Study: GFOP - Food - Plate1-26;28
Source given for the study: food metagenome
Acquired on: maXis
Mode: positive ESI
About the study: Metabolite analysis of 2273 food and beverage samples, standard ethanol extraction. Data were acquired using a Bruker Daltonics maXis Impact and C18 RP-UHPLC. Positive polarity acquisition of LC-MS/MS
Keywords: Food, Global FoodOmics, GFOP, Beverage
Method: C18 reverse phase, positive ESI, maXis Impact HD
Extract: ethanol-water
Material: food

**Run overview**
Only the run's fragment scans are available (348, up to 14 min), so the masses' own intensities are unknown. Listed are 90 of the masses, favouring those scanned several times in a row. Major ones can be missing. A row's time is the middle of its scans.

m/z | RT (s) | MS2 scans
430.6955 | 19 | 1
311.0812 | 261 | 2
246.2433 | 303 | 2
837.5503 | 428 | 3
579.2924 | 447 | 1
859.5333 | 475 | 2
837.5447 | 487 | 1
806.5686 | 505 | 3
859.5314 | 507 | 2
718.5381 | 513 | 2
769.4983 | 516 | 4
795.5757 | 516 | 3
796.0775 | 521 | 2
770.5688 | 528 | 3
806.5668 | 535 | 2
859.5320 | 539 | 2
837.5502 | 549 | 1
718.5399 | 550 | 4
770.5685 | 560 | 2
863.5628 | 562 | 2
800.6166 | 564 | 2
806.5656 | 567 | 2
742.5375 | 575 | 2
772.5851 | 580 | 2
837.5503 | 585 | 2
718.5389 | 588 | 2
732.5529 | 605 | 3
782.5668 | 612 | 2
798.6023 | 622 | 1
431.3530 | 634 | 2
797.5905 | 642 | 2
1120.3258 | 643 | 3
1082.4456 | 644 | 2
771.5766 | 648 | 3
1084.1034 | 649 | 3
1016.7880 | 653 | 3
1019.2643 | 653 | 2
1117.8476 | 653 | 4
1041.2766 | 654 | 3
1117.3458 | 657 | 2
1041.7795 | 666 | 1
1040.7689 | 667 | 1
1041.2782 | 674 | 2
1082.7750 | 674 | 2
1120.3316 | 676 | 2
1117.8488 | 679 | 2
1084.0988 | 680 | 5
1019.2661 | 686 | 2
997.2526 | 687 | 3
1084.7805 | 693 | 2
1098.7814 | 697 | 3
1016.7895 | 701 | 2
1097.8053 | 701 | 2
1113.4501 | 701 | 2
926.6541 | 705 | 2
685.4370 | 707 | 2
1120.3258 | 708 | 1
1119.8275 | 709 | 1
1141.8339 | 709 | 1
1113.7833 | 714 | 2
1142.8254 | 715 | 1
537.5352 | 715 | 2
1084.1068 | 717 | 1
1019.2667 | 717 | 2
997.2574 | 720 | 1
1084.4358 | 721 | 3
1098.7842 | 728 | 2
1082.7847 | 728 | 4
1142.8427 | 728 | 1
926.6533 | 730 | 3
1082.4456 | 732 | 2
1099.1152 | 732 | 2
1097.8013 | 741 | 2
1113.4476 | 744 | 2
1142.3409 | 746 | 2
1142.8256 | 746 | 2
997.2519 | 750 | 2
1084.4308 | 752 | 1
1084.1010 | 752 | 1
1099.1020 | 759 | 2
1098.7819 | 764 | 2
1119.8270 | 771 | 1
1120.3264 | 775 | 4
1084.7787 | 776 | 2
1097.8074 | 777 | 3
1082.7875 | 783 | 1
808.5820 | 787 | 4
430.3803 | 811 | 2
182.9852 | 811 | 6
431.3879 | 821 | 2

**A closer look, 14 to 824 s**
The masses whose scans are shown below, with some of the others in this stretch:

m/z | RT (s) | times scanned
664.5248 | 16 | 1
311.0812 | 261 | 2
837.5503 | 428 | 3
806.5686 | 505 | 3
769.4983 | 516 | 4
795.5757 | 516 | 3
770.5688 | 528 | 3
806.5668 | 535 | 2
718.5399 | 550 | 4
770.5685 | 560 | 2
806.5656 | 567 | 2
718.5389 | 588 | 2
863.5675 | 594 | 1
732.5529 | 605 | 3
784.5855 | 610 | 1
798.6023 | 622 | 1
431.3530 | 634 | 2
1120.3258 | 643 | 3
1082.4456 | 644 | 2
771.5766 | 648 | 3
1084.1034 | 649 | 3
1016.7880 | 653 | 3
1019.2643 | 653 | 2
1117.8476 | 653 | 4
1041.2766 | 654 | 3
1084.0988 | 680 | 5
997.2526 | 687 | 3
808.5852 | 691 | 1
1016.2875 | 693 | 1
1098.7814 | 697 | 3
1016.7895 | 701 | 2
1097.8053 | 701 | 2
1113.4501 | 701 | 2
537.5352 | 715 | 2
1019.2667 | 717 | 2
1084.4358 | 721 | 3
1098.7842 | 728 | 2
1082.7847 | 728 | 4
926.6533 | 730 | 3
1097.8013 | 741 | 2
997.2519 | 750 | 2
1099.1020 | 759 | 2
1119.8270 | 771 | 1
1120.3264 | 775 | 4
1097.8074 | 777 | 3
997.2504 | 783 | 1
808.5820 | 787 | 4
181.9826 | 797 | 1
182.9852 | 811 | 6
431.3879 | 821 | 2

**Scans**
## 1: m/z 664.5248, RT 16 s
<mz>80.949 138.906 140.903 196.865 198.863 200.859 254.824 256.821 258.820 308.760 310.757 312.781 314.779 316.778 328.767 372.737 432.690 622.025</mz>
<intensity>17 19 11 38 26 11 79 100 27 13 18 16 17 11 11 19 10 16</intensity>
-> Likely inorganic or metal-containing ion.

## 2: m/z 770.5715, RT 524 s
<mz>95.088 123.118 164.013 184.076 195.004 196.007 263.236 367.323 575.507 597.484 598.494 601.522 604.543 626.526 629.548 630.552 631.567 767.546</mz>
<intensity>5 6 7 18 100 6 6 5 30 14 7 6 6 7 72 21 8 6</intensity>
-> Precursor loses C2H8NO4P to 629.548. The ion is C43H81NO8P+. Likely class: Glycerophospholipids.

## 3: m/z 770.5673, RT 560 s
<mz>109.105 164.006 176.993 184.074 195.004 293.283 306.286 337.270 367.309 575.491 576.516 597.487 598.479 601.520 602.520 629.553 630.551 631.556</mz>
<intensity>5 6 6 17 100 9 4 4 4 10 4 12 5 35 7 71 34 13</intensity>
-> The ion is C43H81NO8P+. Likely class: Glycerophospholipids.

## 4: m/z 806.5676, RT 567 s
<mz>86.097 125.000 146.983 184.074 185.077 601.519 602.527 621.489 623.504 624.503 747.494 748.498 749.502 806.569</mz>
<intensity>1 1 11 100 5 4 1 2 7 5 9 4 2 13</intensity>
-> Likely formula C46H80NO8P ([M+H]+, ion C46H81NO8P+).

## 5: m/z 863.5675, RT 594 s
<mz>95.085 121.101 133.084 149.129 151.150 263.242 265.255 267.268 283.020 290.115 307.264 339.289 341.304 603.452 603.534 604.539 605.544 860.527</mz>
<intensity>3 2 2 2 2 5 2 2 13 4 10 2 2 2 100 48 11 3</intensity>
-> Likely formula C45H83O13P ([M+H]+, ion C45H84O13P+). Likely class: Glycerophospholipids.

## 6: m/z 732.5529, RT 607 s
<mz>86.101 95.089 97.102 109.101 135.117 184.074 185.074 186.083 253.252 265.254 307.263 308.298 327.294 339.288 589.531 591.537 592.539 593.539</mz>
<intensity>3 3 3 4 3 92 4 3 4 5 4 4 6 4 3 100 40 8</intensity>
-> The ion is C40H79NO8P+. Likely class: Glycerophospholipids.

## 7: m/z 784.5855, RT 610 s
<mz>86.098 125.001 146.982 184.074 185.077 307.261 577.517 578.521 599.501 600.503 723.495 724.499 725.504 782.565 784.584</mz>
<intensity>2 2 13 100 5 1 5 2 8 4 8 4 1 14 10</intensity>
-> Likely formula C44H82NO8P ([M+H]+, ion C44H83NO8P+). Likely class: Glycerophospholipids.

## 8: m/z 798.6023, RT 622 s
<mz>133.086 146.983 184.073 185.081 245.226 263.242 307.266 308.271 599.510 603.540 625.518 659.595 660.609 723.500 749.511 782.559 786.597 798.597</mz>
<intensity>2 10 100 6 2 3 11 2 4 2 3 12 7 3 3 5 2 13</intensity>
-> The ion is C45H85NO8P+.

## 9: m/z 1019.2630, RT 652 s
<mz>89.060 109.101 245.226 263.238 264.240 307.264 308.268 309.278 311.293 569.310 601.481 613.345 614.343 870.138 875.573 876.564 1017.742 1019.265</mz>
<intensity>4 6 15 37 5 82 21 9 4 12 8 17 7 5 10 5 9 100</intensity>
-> No confident match or formula.

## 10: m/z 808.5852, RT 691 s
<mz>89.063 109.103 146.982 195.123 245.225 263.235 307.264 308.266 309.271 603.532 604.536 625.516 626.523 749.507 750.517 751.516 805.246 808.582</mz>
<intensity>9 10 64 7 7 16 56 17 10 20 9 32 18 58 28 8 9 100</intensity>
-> The ion is C44H84NNaO8P+. Likely class: Glycerophospholipids.

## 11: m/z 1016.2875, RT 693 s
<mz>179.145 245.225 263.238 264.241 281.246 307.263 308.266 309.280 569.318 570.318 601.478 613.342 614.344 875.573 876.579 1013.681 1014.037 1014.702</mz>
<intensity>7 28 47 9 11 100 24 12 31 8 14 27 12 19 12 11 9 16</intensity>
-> Unassigned.

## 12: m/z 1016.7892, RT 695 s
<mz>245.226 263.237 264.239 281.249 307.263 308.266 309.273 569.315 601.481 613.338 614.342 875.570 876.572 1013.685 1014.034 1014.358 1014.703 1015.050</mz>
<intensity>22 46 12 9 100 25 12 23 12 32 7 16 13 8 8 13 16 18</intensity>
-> Unknown.

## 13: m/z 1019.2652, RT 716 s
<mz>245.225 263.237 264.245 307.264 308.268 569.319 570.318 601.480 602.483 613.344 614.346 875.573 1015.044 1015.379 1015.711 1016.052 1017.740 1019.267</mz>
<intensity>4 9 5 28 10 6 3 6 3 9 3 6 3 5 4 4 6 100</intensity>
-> No confident match or formula.

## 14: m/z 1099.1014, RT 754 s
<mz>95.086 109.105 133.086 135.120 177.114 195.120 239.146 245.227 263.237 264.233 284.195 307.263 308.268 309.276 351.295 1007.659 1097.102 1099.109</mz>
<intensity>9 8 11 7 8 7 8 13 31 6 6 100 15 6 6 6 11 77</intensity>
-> No confident match or formula.

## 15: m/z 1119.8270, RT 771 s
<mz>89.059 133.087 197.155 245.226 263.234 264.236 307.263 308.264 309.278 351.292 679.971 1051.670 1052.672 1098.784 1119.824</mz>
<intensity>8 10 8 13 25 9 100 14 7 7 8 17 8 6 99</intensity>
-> Unknown.

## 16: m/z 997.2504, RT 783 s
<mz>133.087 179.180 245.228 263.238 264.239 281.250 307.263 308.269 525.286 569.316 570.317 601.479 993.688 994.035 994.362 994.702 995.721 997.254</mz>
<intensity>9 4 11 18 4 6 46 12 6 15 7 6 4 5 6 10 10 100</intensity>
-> No confident match or formula.

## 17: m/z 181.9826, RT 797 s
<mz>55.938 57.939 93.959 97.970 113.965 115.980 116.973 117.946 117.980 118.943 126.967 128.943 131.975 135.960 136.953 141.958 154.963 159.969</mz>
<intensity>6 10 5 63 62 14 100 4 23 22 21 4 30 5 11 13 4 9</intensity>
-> Likely inorganic or metal-containing ion.

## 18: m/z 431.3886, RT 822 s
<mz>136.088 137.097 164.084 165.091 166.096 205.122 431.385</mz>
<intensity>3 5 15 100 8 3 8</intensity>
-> alpha-Tocopherol, Cc1c(C)c2c(c(C)c1O)CCC(C)(CCCC(C)CCCC(C)CCCC(C)C)O2 or a close isomer (C29H50O2, [M+H]+). Likely class: Prenol lipids.

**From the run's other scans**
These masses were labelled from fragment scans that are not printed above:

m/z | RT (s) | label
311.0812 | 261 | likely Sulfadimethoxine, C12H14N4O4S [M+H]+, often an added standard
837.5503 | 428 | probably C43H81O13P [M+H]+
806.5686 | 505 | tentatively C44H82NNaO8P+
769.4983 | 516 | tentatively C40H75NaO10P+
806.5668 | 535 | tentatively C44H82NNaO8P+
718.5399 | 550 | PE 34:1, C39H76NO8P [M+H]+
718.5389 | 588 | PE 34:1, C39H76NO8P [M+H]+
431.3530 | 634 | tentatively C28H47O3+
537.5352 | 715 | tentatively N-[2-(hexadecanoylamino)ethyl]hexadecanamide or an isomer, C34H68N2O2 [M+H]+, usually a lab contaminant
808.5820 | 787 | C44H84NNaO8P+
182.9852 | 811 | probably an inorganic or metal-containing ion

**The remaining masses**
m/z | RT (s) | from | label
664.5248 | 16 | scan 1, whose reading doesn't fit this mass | unknown
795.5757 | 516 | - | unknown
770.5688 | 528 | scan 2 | C43H81NO8P+
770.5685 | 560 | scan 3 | C43H81NO8P+
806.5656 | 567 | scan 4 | probably C46H80NO8P [M+H]+
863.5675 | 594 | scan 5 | probably C45H83O13P [M+H]+
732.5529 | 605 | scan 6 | C40H79NO8P+
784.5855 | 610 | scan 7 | probably C44H82NO8P [M+H]+
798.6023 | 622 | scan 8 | C45H85NO8P+
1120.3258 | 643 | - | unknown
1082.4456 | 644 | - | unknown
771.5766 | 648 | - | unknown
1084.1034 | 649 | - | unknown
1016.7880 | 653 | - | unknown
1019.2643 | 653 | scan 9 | unknown
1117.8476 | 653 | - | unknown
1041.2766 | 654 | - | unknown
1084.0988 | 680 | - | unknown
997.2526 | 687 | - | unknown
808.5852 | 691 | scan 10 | C44H84NNaO8P+
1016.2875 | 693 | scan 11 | unknown
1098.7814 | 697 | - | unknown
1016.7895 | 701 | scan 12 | unknown
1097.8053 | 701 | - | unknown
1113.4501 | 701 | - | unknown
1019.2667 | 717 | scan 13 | unknown
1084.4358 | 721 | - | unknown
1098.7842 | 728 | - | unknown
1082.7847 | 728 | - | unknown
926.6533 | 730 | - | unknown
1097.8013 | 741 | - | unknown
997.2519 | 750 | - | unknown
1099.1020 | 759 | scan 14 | unknown
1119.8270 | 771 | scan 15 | unknown
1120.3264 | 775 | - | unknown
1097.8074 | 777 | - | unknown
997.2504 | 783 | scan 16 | unknown
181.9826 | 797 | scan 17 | probably an inorganic or metal-containing ion
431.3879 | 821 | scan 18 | alpha-Tocopherol or an isomer, C29H50O2 [M+H]+